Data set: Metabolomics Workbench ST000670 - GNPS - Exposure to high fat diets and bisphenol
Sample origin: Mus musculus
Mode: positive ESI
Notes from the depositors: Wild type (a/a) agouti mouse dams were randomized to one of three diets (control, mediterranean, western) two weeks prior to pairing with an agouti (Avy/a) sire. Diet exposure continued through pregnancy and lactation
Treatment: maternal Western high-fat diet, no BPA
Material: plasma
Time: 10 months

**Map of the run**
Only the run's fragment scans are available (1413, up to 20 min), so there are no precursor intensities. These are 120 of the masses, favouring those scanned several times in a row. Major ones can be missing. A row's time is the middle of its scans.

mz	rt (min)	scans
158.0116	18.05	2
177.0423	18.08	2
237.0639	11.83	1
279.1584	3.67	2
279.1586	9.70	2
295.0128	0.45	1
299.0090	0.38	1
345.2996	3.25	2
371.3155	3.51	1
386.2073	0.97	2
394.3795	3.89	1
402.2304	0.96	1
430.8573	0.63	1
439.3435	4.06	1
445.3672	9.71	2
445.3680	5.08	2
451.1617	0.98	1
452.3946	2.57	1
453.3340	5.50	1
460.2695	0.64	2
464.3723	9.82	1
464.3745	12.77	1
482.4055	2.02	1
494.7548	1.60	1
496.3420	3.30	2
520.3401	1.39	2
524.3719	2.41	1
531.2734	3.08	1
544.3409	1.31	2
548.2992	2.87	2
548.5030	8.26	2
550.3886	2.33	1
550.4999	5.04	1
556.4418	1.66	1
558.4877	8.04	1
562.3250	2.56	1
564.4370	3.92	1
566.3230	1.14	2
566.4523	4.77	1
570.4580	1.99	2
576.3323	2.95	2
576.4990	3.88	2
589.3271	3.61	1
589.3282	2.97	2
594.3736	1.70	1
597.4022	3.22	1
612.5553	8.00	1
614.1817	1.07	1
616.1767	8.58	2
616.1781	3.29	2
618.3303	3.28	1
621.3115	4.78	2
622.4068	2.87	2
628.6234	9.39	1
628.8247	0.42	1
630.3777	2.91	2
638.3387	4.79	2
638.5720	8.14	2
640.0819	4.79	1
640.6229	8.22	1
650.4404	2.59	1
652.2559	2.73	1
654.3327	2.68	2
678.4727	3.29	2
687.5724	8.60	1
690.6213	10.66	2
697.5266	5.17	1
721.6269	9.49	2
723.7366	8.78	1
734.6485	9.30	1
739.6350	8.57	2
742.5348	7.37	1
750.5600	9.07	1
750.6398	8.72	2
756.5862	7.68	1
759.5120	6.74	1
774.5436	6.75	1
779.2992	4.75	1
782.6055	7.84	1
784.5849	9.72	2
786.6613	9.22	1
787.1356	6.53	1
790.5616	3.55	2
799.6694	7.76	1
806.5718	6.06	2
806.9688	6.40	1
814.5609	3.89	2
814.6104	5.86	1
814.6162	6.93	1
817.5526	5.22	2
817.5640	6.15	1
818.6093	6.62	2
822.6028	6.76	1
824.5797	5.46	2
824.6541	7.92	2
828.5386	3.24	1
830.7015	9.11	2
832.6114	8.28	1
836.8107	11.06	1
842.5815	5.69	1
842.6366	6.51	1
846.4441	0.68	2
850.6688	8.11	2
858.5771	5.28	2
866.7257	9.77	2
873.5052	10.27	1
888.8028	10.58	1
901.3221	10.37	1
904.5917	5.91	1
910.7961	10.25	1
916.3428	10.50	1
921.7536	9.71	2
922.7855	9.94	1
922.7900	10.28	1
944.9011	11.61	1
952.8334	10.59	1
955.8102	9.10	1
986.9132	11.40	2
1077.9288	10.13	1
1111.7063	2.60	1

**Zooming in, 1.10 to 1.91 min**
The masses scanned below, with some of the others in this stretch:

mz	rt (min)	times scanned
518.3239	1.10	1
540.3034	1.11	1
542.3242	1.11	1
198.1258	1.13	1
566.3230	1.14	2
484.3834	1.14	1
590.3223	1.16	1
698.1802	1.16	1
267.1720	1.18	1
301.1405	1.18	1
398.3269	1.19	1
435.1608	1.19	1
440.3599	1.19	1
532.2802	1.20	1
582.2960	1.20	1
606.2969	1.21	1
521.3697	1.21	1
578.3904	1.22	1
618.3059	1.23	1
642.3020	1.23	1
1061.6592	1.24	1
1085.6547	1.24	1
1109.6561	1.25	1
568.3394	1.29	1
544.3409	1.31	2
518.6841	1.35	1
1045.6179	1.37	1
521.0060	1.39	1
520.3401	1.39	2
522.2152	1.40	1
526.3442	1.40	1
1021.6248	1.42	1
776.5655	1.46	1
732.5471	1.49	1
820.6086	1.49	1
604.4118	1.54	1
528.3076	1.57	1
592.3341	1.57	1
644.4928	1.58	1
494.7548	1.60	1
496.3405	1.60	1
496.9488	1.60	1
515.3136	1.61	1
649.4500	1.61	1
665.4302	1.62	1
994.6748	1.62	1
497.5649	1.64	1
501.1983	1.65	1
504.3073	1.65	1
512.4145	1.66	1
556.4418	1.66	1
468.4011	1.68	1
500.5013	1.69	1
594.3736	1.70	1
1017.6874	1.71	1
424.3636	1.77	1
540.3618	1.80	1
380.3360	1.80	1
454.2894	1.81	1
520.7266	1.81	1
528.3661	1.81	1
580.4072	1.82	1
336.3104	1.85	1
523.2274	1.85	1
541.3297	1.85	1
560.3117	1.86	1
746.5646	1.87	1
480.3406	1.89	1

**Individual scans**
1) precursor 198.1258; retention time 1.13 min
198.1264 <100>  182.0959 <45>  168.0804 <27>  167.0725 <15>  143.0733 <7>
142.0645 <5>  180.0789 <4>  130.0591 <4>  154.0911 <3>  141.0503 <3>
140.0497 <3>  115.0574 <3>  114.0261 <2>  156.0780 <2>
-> Ion C14H16N+, likely [M+H]+ of C14H15N; structure open.
Peak assignments:
  198.1264 = C14H16N+ (precursor)
  182.0959 = C13H12N+
  168.0804 = C12H10N+
  142.0645 = C10H8N+
  140.0497 = C10H6N+

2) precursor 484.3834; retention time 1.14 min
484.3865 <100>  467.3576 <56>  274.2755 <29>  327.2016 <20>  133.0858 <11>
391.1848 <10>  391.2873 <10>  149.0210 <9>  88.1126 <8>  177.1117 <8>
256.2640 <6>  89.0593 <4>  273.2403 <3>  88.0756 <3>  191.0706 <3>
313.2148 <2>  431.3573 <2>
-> Tentative composition C24H54NO8+. A better scan would help confirm this.
Peak assignments:
  484.3865 = C24H54NO8+ (precursor)
  467.3576 = C24H51O8+
  327.2016 = C14H31O8+
  274.2755 = C16H36NO2+
  256.2640 = C16H34NO+
  177.1117 = C8H17O4+
  133.0858 = C6H13O3+
  89.0593 = C4H9O2+

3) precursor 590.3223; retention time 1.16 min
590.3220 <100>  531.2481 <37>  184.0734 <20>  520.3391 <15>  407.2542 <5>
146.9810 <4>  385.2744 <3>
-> Likely the lipid LPC 22:6 (C30H50NO7P, [M+Na]+).
Peak assignments:
  590.3220 = C30H50NNaO7P+ (precursor)
  531.2481 = C27H41NaO7P+
  146.9810 = C2H5NaO4P+

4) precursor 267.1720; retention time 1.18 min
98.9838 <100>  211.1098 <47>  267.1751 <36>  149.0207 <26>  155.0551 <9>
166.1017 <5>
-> [M+H]+ of C12H27O4P, probably Tributyl phosphate, CCCCOP(=O)(OCCCC)OCCCC. Class: Organic phosphoric acids and derivatives.
Peak assignments:
  211.1098 = C8H20O4P+ from *OP(=O)(OCCCC)OCCCC
  98.9838 = H4O4P+
Possible structures for C12H27O4P [M+H]+ (probability):
  Tributyl phosphate, CCCCOP(=O)(OCCCC)OCCCC (0.71)
  Triisobutyl phosphate, CC(C)COP(=O)(OCC(C)C)OCC(C)C (0.04)
  not listed (0.25)

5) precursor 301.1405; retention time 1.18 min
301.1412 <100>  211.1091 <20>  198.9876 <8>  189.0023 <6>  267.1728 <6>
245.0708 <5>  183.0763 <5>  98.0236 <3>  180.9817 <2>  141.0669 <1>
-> Ion formula C16H22NaO4+; adduct and structure open. A better scan would help confirm this.

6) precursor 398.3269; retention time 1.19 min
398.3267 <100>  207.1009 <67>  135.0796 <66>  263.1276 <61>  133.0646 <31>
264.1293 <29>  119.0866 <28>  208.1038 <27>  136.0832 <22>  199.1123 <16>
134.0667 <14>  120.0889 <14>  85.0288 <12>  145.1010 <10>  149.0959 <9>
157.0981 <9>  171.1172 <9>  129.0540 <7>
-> Tentative composition C23H44NO4+.
Peak assignments:
  398.3267 = C23H44NO4+ (precursor)
  207.1009 = C12H15O3+
  199.1123 = C14H15O+
  171.1172 = C13H15+
  149.0959 = C10H13O+
  145.1010 = C11H13+
  135.0796 = C9H11O+
  133.0646 = C9H9O+
  129.0540 = C6H9O3+
  119.0866 = C9H11+
  85.0288 = C4H5O2+

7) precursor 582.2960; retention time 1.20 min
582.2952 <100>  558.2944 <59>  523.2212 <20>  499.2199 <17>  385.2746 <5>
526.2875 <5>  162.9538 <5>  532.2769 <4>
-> Ion formula C28H50KNO7P+; adduct and structure open. Another ion of the same compound would help confirm this.

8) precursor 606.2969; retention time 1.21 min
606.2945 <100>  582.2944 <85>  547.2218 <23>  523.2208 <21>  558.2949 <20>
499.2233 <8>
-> Elutes with scan 3, and together they fit one molecule, C30H50NO7P, as [M+Na]+ there and [M+K]+ here. From this scan alone: Neutral losses: CH4S to 558.2949, C3H9N to 547.2218.

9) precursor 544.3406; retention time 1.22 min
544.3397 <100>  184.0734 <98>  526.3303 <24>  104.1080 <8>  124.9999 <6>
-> LPC 20:4, C28H50NO7P, [M+H]+; lysophosphatidylcholine by its class-specific fragments.
Peak assignments:
  544.3397 = C28H51NO7P+ (precursor)
  526.3303 = C28H49NO6P+
  184.0734 = C5H15NO4P+
  124.9999 = C2H6O4P+
  104.1080 = C5H14NO+

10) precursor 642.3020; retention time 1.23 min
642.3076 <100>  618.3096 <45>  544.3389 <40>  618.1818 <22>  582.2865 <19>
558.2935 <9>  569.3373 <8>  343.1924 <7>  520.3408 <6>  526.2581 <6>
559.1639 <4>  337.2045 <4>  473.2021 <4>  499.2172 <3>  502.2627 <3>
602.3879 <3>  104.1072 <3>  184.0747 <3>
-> Tentative composition C38H44NO8+. Another ion of the same compound would help confirm this.

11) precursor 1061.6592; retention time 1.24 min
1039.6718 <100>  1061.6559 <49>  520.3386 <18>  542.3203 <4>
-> Tentative composition C52H100N2NaO14P2+. Another ion of the same compound would help confirm this. Much of the strong signal is not assigned to this ion.

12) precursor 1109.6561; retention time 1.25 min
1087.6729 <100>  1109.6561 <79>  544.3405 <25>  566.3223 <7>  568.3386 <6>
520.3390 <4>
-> Comes out with scan 9, and the two masses fit one molecule, C28H50NO7P, as [M+H]+ there and [2M+Na]+ here. That would make the ion C56H100N2NaO14P2+.

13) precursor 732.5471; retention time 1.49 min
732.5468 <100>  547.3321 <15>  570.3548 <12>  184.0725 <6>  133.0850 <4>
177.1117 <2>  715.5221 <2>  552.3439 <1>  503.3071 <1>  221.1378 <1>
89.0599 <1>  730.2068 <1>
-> Neutral losses: NH3 to 715.5221. Fragments with one fitting formula: 89.0599 C4H9O2+.

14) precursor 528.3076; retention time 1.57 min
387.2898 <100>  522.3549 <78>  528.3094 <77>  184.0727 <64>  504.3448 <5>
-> Tentative composition C27H47NO7P+. Class: Glycerophospholipids.
Peak assignments:
  528.3094 = C27H47NO7P+ (precursor)
  387.2898 = C25H39O3+
  184.0727 = C5H15NO4P+

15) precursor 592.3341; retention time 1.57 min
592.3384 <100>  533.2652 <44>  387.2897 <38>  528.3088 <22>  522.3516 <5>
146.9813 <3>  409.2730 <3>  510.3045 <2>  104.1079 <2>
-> Tentative composition C30H52NNaO7P+. A better scan would help confirm this.
Peak assignments:
  592.3384 = C30H52NNaO7P+ (precursor)
  533.2652 = C27H43NaO7P+
  146.9813 = C2H5NaO4P+
  104.1079 = C5H14NO+

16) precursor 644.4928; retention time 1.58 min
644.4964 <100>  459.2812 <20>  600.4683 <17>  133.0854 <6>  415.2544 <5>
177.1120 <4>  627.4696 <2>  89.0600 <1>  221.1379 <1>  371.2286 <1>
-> Ion C32H70NO11+, likely [M+NH4]+ of C32H66O11; structure open.
Peak assignments:
  644.4964 = C32H70NO11+ (precursor)
  627.4696 = C32H67O11+
  459.2812 = C20H43O11+
  415.2544 = C18H39O10+
  371.2286 = C16H35O9+
  221.1379 = C10H21O5+
  177.1120 = C8H17O4+
  133.0854 = C6H13O3+
  89.0600 = C4H9O2+
Possible structures for C32H66O11 [M+NH4]+ (probability):
  CCCCCCCCCCCCOCCOCCOCCOCCOCCOCCOCCOCCOCCOCCO (0.49)
  not listed (0.51)

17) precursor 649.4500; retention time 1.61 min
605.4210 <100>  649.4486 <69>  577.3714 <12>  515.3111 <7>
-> Comes out with scan 16, and the two masses fit one molecule, C32H66O11, as [M+NH4]+ there and [M+Na]+ here. The ion is then C32H66NaO11+.

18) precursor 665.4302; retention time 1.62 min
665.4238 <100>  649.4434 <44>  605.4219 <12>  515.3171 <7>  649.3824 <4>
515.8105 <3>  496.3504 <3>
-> Tentative composition C32H66KO11+. Another ion of the same compound would help confirm this.

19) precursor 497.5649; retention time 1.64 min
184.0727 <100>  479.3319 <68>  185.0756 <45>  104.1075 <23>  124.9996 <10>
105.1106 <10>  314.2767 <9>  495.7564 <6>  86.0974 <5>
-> Fragments with one fitting formula: 104.1075 C5H14NO+, 86.0974 C5H12N+.

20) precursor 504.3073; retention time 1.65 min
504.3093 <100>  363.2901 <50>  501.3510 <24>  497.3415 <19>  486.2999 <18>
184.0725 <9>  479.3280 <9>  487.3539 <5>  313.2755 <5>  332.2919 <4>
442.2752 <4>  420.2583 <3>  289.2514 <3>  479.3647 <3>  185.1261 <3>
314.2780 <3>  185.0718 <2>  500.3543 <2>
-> Tentative composition C25H47NO7P+. Class: Glycerophospholipids.
Peak assignments:
  504.3093 = C25H47NO7P+ (precursor)
  486.2999 = C25H45NO6P+
  442.2752 = C23H41NO5P+
  363.2901 = C23H39O3+
  313.2755 = C19H37O3+
  289.2514 = C20H33O+
  184.0725 = C5H15NO4P+

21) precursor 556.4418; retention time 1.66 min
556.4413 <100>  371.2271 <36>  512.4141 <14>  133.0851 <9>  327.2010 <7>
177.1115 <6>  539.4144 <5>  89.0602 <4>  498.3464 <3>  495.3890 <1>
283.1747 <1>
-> Tentatively Octaethylene glycol monododecyl ether, CCCCCCCCCCCCOCCOCCOCCOCCOCCOCCOCCOCCO or a related isomer (C28H58O9, [M+NH4]+). Class: Organooxygen compounds.
Peak assignments:
  556.4413 = C28H62NO9+ (precursor)
  539.4144 = C28H59O9+
  495.3890 = C26H55O8+
  371.2271 = C16H35O9+
  327.2010 = C14H31O8+
  283.1747 = C12H27O7+
  177.1115 = C8H17O4+
  133.0851 = C6H13O3+
  89.0602 = C4H9O2+

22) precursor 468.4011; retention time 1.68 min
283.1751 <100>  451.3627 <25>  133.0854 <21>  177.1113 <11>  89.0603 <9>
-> Fragments with one fitting formula: 89.0603 C4H9O2+. Candidate ion formulas, none certain: C28H54NO4+, score 0.19.

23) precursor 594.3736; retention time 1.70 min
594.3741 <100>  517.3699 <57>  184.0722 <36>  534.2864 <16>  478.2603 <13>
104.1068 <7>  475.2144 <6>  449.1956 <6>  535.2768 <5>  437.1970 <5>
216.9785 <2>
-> Ion formula C29H57NO9P+; adduct and structure open.

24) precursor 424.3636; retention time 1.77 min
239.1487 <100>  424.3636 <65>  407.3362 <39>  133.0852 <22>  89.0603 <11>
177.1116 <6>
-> Likely Laureth-5, CCCCCCCCCCCCOCCOCCOCCOCCOCCO or a close isomer (C22H46O6, [M+NH4]+). Class: Organooxygen compounds.
Peak assignments:
  424.3636 = C22H50NO6+ (precursor)
  407.3362 = C22H47O6+
  239.1487 = C10H23O6+

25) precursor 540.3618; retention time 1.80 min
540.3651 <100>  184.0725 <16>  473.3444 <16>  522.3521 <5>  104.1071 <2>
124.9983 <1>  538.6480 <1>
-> A weak lead: LPC 18:0;O, C26H54NO8P, [M+H]+. A better scan would help confirm this.
Peak assignments:
  540.3651 = C26H55NO8P+ (precursor)
  522.3521 = C26H53NO7P+
  184.0725 = C5H15NO4P+
  124.9983 = C2H6O4P+
  104.1071 = C5H14NO+

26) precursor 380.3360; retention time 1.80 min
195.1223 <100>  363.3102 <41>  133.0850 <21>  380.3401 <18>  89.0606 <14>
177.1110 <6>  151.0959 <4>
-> Likely 3,6,9,12-Tetraoxatetracosan-1-ol, CCCCCCCCCCCCOCCOCCOCCOCCO or a close isomer (C20H42O5, [M+NH4]+). Class: Organooxygen compounds.
Peak assignments:
  380.3401 = C20H46NO5+ (precursor)
  363.3102 = C20H43O5+
  195.1223 = C8H19O5+
  151.0959 = C6H15O4+

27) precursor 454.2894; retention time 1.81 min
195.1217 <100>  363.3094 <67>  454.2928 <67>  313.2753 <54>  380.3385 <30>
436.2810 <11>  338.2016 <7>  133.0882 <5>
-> Tentative composition C21H45NO7P+. A better scan would help confirm this.

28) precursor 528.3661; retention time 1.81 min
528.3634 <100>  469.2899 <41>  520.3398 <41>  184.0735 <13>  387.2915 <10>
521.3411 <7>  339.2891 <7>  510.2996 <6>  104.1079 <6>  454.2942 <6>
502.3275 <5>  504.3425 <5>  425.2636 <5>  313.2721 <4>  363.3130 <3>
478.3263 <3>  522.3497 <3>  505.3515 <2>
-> Neutral losses: C3H9N to 469.2899. Fragments with one fitting formula: 104.1079 C5H14NO+.

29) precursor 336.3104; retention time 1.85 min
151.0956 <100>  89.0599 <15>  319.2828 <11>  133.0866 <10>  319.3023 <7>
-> Tentatively Triethylene Glycol Monododecyl Ether, CCCCCCCCCCCCOCCOCCOCCO or a related isomer (C18H38O4, [M+NH4]+). Class: Organooxygen compounds.
Peak assignments:
  319.2828 = C18H39O4+
  151.0956 = C6H15O4+

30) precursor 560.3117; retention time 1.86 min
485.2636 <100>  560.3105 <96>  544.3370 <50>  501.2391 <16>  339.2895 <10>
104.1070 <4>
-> Likely the lipid LPC 18:1 (C26H52NO7P, [M+K]+). A better scan would help confirm this.
Peak assignments:
  560.3105 = C26H52KNO7P+ (precursor)
  501.2391 = C23H43KO7P+
  339.2895 = C21H39O3+
  104.1070 = C5H14NO+

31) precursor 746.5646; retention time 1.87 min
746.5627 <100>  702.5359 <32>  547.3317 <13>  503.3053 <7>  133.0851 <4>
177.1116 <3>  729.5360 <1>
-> Tentative composition C37H80NO13+. This spectrum alone may not be enough to confirm it.

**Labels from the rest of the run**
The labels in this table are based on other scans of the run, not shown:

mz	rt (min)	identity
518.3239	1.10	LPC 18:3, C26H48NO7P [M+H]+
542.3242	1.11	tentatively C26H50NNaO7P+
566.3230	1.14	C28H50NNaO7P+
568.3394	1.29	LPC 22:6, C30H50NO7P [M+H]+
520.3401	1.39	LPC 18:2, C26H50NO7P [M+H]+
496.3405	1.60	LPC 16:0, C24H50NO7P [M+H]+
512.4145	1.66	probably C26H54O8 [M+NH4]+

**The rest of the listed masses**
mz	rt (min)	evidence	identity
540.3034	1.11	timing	probably [M+Na]+ of the molecule that gives 518.3239 (LPC 18:3)
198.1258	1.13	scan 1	probably C14H15N [M+H]+
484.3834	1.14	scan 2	tentatively C24H54NO8+
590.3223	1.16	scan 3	likely LPC 22:6, C30H50NO7P [M+Na]+
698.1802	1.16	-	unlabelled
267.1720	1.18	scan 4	likely Tributyl phosphate, C12H27O4P [M+H]+, usually a lab contaminant
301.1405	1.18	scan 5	probably C16H22NaO4+
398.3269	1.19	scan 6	tentatively C23H44NO4+
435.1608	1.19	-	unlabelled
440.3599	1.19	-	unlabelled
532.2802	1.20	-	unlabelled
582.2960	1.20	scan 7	probably C28H50KNO7P+
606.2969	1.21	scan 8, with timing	probably [M+K]+ of the molecule that gives 590.3223 (likely LPC 22:6)
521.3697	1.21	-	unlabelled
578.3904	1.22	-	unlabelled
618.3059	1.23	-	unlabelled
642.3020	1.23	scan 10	tentatively C38H44NO8+
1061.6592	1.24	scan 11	tentatively C52H100N2NaO14P2+ (the spectrum may be mixed)
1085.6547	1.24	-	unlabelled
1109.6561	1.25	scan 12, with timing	probably [2M+Na]+ of the molecule that gives 544.3409 (LPC 20:4)
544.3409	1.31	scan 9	LPC 20:4, C28H50NO7P [M+H]+
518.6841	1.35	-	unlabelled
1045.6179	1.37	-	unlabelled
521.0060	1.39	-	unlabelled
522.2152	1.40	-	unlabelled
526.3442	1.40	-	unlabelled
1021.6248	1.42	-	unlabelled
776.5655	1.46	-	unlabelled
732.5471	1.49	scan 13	unlabelled
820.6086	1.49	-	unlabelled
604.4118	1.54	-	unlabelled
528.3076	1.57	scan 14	tentatively C27H47NO7P+
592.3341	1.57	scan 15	tentatively C30H52NNaO7P+
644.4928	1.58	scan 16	probably C32H66O11 [M+NH4]+
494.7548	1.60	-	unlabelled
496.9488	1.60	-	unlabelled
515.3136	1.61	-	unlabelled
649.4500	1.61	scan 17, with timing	probably [M+Na]+ of the molecule that gives 644.4928 (C32H66O11)
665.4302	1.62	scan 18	tentatively C32H66KO11+
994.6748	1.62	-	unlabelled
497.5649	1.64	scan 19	unlabelled
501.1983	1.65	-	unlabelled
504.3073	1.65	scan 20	tentatively C25H47NO7P+
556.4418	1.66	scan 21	tentatively Octaethylene glycol monododecyl ether or an isomer, C28H58O9 [M+NH4]+, usually a lab contaminant
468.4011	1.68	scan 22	unlabelled
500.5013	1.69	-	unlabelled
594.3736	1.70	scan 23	probably C29H57NO9P+
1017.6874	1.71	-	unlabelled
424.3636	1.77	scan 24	likely Laureth-5 or an isomer, C22H46O6 [M+NH4]+, usually a lab contaminant
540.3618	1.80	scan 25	tentatively LPC 18:0;O, C26H54NO8P [M+H]+
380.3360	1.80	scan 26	likely 3,6,9,12-Tetraoxatetracosan-1-ol or an isomer, C20H42O5 [M+NH4]+, usually a lab contaminant
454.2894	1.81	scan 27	tentatively C21H45NO7P+
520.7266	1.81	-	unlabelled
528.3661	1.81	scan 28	unlabelled
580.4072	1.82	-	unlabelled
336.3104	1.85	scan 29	tentatively Triethylene Glycol Monododecyl Ether or an isomer, C18H38O4 [M+NH4]+, usually a lab contaminant
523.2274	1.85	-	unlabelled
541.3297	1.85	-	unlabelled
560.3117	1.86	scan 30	likely LPC 18:1, C26H52NO7P [M+K]+
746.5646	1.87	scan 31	tentatively C37H80NO13+
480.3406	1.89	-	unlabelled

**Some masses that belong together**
- At 1.10 min, 2 masses probably come from one molecule, LPC 18:3 (C26H48NO7P): 518.3239 [M+H]+ and 540.3034 [M+Na]+.
- At 1.16 min, 2 masses probably come from one molecule, likely LPC 22:6 (C30H50NO7P): 590.3223 [M+Na]+ and 606.2969 [M+K]+.
- At 1.31 min, 2 masses probably come from one molecule, LPC 20:4 (C28H50NO7P): 544.3409 [M+H]+ and 1109.6561 [2M+Na]+.
- At 1.58 min, 2 masses probably come from one molecule, C32H66O11: 644.4928 [M+NH4]+ and 649.4500 [M+Na]+.